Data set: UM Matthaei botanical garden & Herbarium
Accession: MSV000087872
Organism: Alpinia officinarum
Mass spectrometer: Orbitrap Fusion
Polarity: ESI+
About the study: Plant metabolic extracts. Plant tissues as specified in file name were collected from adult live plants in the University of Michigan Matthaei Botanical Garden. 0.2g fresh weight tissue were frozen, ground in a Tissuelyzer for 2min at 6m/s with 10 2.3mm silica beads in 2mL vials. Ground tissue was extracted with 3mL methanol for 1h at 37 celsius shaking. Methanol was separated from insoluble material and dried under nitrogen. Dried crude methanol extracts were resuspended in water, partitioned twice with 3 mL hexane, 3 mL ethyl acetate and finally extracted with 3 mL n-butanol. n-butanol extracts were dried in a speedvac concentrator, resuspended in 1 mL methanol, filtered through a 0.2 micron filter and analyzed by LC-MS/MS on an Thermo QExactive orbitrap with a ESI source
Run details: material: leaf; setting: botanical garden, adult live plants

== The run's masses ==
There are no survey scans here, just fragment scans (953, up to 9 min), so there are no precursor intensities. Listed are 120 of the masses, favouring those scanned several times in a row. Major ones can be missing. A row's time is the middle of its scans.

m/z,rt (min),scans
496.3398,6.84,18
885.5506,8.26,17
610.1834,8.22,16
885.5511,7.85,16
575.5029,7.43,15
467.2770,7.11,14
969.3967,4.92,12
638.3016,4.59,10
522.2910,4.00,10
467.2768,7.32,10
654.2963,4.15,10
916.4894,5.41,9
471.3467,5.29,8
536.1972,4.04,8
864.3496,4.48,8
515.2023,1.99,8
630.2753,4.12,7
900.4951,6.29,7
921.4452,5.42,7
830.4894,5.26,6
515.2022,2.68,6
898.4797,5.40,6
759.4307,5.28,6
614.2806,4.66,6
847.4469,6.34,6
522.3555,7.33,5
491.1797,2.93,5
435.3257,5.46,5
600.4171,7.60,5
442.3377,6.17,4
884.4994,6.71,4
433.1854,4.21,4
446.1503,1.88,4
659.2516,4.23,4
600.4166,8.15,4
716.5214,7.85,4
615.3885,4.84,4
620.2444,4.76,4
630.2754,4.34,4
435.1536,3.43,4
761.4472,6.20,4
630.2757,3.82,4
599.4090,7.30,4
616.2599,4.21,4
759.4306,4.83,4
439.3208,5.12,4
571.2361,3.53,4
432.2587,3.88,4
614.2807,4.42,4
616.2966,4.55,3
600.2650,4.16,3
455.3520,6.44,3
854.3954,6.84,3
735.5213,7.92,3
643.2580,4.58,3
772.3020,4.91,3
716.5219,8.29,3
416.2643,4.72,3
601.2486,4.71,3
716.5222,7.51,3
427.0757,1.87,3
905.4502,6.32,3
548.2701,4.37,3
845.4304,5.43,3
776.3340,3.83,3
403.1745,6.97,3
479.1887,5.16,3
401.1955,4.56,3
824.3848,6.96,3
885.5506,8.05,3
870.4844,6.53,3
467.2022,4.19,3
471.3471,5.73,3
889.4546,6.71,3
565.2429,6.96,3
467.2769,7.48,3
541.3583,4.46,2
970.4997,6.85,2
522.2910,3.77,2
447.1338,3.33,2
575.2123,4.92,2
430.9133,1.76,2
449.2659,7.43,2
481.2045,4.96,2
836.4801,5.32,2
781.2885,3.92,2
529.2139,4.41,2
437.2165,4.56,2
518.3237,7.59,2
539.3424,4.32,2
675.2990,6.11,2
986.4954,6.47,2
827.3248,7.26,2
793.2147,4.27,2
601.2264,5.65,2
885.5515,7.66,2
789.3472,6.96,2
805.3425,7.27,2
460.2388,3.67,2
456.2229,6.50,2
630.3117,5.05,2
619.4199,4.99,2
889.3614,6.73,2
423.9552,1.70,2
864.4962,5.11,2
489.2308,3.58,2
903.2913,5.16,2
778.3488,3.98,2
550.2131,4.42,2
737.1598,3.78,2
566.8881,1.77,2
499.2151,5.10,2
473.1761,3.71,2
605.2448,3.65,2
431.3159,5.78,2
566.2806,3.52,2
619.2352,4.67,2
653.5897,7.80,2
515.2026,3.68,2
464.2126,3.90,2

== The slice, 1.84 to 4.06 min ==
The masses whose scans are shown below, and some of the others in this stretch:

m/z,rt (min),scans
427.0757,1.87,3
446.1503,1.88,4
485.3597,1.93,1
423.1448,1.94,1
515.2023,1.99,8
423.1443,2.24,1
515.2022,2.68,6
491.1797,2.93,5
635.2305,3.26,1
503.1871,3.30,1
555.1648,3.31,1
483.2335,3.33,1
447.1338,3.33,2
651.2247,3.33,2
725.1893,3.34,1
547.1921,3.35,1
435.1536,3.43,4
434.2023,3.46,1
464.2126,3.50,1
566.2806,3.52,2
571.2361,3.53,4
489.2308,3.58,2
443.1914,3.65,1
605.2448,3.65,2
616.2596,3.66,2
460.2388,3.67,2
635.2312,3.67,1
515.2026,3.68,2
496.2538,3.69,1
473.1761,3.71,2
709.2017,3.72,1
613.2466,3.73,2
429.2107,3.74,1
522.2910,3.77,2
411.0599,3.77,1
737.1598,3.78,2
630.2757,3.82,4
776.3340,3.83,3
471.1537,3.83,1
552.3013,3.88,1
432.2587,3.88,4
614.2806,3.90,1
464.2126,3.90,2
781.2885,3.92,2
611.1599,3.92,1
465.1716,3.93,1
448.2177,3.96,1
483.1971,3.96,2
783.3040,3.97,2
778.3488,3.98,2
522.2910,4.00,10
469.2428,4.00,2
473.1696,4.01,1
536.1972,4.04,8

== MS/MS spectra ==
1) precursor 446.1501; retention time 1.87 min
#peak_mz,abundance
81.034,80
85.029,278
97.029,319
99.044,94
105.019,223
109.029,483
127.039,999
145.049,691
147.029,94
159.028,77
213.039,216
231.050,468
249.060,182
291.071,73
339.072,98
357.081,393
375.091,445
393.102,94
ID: Likely formula C15H24O14 ([M+NH4]+, ion C15H28NO14+). Estimated probability 1.00.
Fragment ions: 393.102 C15H21O12+ loss of 2 H2O + NH3; 375.091 C15H19O11+; 357.081 C15H17O10+; 249.060 C9H13O8+; 231.050 C9H11O7+; 213.039 C9H9O6+; 159.028 C6H7O5+; 147.029 C5H7O5+; 145.049 C6H9O4+; 127.039 C6H7O3+; 109.029 C6H5O2+; 105.019 C3H5O4+; 99.044 C5H7O2+; 97.029 C5H5O2+; 85.029 C4H5O2+; 81.034 C5H5O+

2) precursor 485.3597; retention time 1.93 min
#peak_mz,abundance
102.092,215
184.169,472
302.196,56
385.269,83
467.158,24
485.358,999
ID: Likely formula C26H48N2O6 ([M+H]+, ion C26H49N2O6+). Estimated probability 0.99. Likely class: Piperidines.
Fragment ions: 485.358 C26H49N2O6+ (precursor); 385.269 C20H37N2O5+; 302.196 C15H28NO5+; 184.169 C11H22NO+; 102.092 C5H12NO+
Ranked candidates for C26H48N2O6 [M+H]+: CC1(C)CC(OC(=O)CCC(=O)OC2CC(C)(C)N(CCO)C(C)(C)C2)CC(C)(C)N1CCO (0.49); CCON1C(C)(C)CC(OC(=O)CCC(=O)OC2CC(C)(C)N(OCC)C(C)(C)C2)CC1(C)C (0.05); something else (0.46)

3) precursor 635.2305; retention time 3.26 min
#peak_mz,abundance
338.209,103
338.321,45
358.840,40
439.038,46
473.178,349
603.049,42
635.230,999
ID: Best ion formula, uncertain: C29H40NaO14+. Estimated probability 0.68.
Fragment ions: 635.230 C29H40NaO14+ (precursor); 473.178 C23H30NaO9+; 338.209 C19H30O5+•

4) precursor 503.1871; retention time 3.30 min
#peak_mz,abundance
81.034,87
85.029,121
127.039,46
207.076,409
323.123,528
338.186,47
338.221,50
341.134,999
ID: Likely formula C21H30N2O12 ([M+H]+, ion C21H31N2O12+). Estimated probability 0.94.
Fragment ions: 341.134 C15H21N2O7+; 323.123 C15H19N2O6+; 207.076 C10H11N2O3+; 127.039 C6H7O3+; 85.029 C4H5O2+; 81.034 C5H5O+

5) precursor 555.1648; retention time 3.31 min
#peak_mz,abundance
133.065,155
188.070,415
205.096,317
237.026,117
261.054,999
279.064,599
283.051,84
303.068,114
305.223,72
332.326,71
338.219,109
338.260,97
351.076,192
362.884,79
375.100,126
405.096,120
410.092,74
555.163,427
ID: Tentative formulas, best first: C24H31N2O11S+, score 0.25.

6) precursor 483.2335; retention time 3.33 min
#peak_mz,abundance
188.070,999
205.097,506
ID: Tentative formulas, best first: C23H35N2O9+, score 0.31.

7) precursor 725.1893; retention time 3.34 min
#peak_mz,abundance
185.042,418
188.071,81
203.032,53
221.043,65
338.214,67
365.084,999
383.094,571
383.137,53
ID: Likely formula C30H38O19 ([M+Na]+, ion C30H38NaO19+). Estimated probability 0.86. Likely class: Tannins.
Fragment ions: 365.084 C15H18NaO9+; 221.043 C9H10NaO5+; 203.032 C9H8NaO4+; 185.042 C6H10NaO5+

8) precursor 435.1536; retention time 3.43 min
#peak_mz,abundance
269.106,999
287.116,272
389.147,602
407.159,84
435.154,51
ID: Likely metal adduct ion. Estimated probability 0.74.

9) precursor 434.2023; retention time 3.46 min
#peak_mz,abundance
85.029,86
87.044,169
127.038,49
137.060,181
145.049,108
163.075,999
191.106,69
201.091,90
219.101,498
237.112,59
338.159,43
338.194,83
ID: Ion formula C19H32NO10+; adduct and structure open. Estimated probability 0.90.
Fragment ions: 338.159 C17H24NO6+; 237.112 C13H17O4+; 219.101 C13H15O3+; 201.091 C13H13O2+; 191.106 C12H15O2+; 163.075 C10H11O2+; 145.049 C6H9O4+; 137.060 C8H9O2+; 127.038 C6H7O3+; 87.044 C4H7O2+; 85.029 C4H5O2+
Ranked candidates for C19H28O10 [M+NH4]+: COc1cc(C=CCO)ccc1OC(CO)COC1OC(CO)C(O)C(O)C1O (0.13); something else (0.87)

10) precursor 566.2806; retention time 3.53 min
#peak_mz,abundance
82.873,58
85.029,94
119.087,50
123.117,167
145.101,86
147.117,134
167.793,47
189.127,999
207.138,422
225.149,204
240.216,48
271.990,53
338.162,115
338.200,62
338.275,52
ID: Small ions: 147.117 C11H15+, 145.101 C11H13+, 123.117 C9H15+, 85.029 C4H5O2+. Tentative formulas, best first: C29H46NO6P2+, score 0.12.

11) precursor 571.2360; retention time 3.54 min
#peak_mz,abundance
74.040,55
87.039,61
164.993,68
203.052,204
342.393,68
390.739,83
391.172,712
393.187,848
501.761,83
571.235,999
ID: Likely formula C25H40O13 ([M+Na]+, ion C25H40NaO13+). This scan alone may not settle the call. Estimated probability 0.90.
Fragment ions: 571.235 C25H40NaO13+ (precursor); 391.172 C19H28NaO7+; 203.052 C6H12NaO6+

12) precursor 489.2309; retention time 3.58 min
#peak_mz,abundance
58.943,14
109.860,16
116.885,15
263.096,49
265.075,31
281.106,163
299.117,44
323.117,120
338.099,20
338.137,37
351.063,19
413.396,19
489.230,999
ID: Best ion formula, uncertain: C21H38NaO11+. Another ion of the same compound would help confirm this.

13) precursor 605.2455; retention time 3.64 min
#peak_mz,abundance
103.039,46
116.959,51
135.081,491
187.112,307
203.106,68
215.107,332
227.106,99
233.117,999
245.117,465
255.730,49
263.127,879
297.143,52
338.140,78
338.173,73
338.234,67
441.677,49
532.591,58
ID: Likely formula C27H40O15 ([M+H]+, ion C27H41O15+). Estimated probability 0.96. Likely class: Prenol lipids.
Fragment ions: 263.127 C15H19O4+; 245.117 C15H17O3+; 233.117 C14H17O3+; 227.106 C15H15O2+; 215.107 C14H15O2+; 187.112 C13H15O+; 135.081 C9H11O+; 103.039 C4H7O3+

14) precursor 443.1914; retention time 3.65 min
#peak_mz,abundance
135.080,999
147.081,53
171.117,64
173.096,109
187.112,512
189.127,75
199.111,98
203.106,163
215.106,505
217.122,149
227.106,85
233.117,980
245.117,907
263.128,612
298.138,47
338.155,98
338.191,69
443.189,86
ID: Likely formula C21H30O10 ([M+H]+, ion C21H31O10+). Estimated probability 0.97. Likely class: Prenol lipids.
Fragment ions: 443.189 C21H31O10+ (precursor); 263.128 C15H19O4+; 245.117 C15H17O3+; 233.117 C14H17O3+; 227.106 C15H15O2+; 217.122 C14H17O2+; 215.106 C14H15O2+; 203.106 C13H15O2+; 199.111 C14H15O+; 189.127 C13H17O+; 187.112 C13H15O+; 173.096 C12H13O+; 171.117 C13H15+; 147.081 C10H11O+; 135.080 C9H11O+
Ranked candidates for C21H30O10 [M+H]+: CC(C=CC1(O)C(C)=CC(=O)CC1(C)COC1OC(CO)C(O)C(O)C1O)=CC(=O)O (0.08); CC(C=CC1(O)C(COC2OC(CO)C(O)C(O)C2O)=CC(=O)CC1(C)C)=CC(=O)O (0.05); something else (0.87)

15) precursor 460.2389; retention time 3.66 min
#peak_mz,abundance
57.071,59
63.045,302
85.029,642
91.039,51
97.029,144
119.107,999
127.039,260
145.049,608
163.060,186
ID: Likely formula C18H34O12 ([M+NH4]+, ion C18H38NO12+). Estimated probability 0.99. Likely class: Organooxygen compounds.
Fragment ions: 163.060 C6H11O5+; 145.049 C6H9O4+; 127.039 C6H7O3+; 119.107 C6H15O2+; 97.029 C5H5O2+; 91.039 C3H7O3+; 85.029 C4H5O2+; 63.045 C2H7O2+; 57.071 C4H9+
Ranked candidates for C18H34O12 [M+NH4]+: CCCCOCCOC1OC(CO)C(OC2OC(CO)C(O)C(O)C2O)C(O)C1O (in silico) (0.06); CCCCOCCOC1OC(COC2OC(CO)C(O)C(O)C2O)C(O)C(O)C1O (in silico) (0.04); something else (0.90)

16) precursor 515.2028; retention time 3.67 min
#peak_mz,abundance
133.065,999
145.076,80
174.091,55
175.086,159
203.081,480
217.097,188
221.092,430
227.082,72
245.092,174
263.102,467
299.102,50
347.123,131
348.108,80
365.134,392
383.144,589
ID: Likely formula C26H30N2O9 ([M+H]+, ion C26H31N2O9+). Estimated probability 0.88.
Fragment ions: 383.144 C17H23N2O8+; 365.134 C17H21N2O7+; 348.108 C17H18NO7+; 347.123 C17H19N2O6+; 299.102 C16H15N2O4+; 263.102 C13H15N2O4+; 245.092 C13H13N2O3+; 227.082 C13H11N2O2+; 221.092 C11H13N2O3+; 217.097 C12H13N2O2+; 203.081 C11H11N2O2+; 175.086 C10H11N2O+; 174.091 C11H12NO+; 145.076 C9H9N2+; 133.065 C9H9O+

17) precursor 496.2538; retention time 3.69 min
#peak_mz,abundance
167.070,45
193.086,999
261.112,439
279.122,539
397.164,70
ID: Tentative formulas, best first: C25H38NO9+, score 0.83. The first would be C25H34O9 as [M+NH4]+. If C25H38NO9+: peaks explained: 397.164 C23H25O6+, 279.122 C15H19O5+, 261.112 C15H17O4+, 193.086 C11H13O3+, 167.070 C9H11O3+.

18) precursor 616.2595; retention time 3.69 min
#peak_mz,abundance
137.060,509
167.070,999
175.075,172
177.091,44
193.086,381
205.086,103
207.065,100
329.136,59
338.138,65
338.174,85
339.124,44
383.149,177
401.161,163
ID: Likely formula C28H38O14 ([M+NH4]+, ion C28H42NO14+). Estimated probability 0.98. Likely class: Lignan glycosides.
Fragment ions: 338.138 C20H20NO4+; 207.065 C11H11O4+; 205.086 C12H13O3+; 193.086 C11H13O3+; 177.091 C11H13O2+; 175.075 C11H11O2+; 167.070 C9H11O3+; 137.060 C8H9O2+

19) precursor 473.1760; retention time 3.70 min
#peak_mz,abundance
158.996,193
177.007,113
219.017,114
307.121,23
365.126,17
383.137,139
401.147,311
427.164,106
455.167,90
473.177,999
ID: Best ion formula, uncertain: C18H30N2NaO11+. Another ion of the same compound would help confirm this.

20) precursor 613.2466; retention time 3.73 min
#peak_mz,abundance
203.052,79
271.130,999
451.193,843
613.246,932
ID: Ion formula C27H42NaO14+; adduct and structure open. Estimated probability 0.96.
Fragment ions: 613.246 C27H42NaO14+ (precursor); 451.193 C21H32NaO9+; 271.130 C15H20NaO3+; 203.052 C6H12NaO6+

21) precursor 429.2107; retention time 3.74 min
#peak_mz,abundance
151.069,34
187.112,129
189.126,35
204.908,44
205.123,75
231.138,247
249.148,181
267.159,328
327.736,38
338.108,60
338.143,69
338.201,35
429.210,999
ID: Best ion formula, uncertain: C21H33O9+. Estimated probability 0.59.
Fragment ions: 429.210 C21H33O9+ (precursor); 267.159 C15H23O4+; 231.138 C15H19O2+; 205.123 C13H17O2+; 187.112 C13H15O+

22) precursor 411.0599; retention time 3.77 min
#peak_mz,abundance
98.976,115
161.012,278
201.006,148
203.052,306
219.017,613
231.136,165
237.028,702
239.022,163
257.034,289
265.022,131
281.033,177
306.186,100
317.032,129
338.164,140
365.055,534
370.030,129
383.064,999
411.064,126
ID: Neutral losses: CH2O2 to 365.055. Tentative formulas, best first: C17H16ClN2O8+, score 0.24; C16H16N2O9P+, score 0.09.

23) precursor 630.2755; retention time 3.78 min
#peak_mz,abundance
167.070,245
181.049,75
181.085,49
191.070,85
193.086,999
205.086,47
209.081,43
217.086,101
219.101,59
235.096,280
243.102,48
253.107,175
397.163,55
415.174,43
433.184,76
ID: Likely formula C29H40O14 ([M+NH4]+, ion C29H44NO14+). Estimated probability 0.98.
Fragment ions: 253.107 C13H17O5+; 243.102 C15H15O3+; 235.096 C13H15O4+; 219.101 C13H15O3+; 217.086 C13H13O3+; 209.081 C11H13O4+; 205.086 C12H13O3+; 193.086 C11H13O3+; 191.070 C11H11O3+; 181.049 C9H9O4+; 167.070 C9H11O3+

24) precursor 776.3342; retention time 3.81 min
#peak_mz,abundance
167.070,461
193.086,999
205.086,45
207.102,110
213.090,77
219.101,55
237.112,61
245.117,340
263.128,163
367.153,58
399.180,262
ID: Likely formula C35H50O18 ([M+NH4]+, ion C35H54NO18+). Estimated probability 0.99.
Fragment ions: 399.180 C23H27O6+; 367.153 C22H23O5+; 263.128 C15H19O4+; 245.117 C15H17O3+; 237.112 C13H17O4+; 207.102 C12H15O3+; 205.086 C12H13O3+; 193.086 C11H13O3+; 167.070 C9H11O3+

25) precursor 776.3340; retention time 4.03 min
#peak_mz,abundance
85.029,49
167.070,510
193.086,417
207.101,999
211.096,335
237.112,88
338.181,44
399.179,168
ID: Best ion formula, uncertain: C35H54NO18+. Estimated probability 0.70.
Fragment ions: 338.181 C14H28NO8+; 237.112 C13H17O4+; 211.096 C11H15O4+; 207.101 C12H15O3+; 193.086 C11H13O3+; 167.070 C9H11O3+; 85.029 C4H5O2+
Ranked candidates for C35H50O18 [M+NH4]+: COCC=Cc1cc(OC)c(OC(COC2OC(CO)C(O)C(O)C2O)Cc2cc(OC)c(OC3OC(CO)C(O)C(O)C3O)c(OC)c2)c(OC)c1 (0.34); something else (0.66)

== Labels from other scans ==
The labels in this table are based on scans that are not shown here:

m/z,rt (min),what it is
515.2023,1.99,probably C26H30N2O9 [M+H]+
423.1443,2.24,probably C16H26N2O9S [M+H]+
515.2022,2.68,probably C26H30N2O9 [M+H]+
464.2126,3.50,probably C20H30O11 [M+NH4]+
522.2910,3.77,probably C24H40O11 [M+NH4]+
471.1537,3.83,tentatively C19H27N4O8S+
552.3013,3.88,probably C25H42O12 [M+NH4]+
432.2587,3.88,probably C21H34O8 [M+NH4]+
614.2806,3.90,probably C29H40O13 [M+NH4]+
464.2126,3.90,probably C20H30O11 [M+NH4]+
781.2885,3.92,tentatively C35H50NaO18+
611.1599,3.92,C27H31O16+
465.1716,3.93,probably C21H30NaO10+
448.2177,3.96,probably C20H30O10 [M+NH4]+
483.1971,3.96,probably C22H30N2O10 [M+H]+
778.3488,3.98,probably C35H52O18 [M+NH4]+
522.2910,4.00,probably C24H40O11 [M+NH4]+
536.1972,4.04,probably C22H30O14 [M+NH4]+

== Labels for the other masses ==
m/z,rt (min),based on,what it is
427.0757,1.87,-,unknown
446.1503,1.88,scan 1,probably C15H24O14 [M+NH4]+
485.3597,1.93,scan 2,probably C26H48N2O6 [M+H]+
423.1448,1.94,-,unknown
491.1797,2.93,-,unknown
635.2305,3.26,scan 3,tentatively C29H40NaO14+
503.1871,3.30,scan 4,probably C21H30N2O12 [M+H]+
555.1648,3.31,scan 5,unknown
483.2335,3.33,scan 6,unknown
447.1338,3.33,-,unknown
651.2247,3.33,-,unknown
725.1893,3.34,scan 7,probably C30H38O19 [M+Na]+
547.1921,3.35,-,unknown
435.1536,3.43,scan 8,probably a metal adduct ion
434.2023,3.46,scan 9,C19H32NO10+
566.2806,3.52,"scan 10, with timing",probably [M+NH4]+ of the molecule that gives 571.2361 (C25H40O13)
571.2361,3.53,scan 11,probably C25H40O13 [M+Na]+
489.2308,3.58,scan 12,tentatively C21H38NaO11+
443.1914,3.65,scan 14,probably C21H30O10 [M+H]+
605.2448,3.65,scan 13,probably C27H40O15 [M+H]+
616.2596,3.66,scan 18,probably C28H38O14 [M+NH4]+
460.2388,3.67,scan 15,probably C18H34O12 [M+NH4]+
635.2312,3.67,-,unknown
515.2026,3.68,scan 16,probably C26H30N2O9 [M+H]+
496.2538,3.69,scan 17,unknown
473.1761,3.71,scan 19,tentatively C18H30N2NaO11+
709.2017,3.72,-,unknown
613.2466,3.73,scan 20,C27H42NaO14+
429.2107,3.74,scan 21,tentatively C21H33O9+
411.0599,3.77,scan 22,unknown
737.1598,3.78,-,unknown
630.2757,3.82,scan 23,probably C29H40O14 [M+NH4]+
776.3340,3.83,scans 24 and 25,probably C35H50O18 [M+NH4]+
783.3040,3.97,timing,probably [M+Na]+ of the molecule that gives 778.3488 (C35H52O18)
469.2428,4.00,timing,probably [M+H-2H2O]+ of the molecule that gives 522.2910 (C24H40O11)
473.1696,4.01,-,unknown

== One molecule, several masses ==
- At 3.53 min, 2 masses probably come from one molecule, C25H40O13: 571.2361 [M+Na]+ and 566.2806 [M+NH4]+.
- At 3.98 min, 2 masses probably come from one molecule, C35H52O18: 778.3488 [M+NH4]+ and 783.3040 [M+Na]+.
- At 4.00 min, 2 masses probably come from one molecule, C24H40O11: 522.2910 [M+NH4]+ and 469.2428 [M+H-2H2O]+.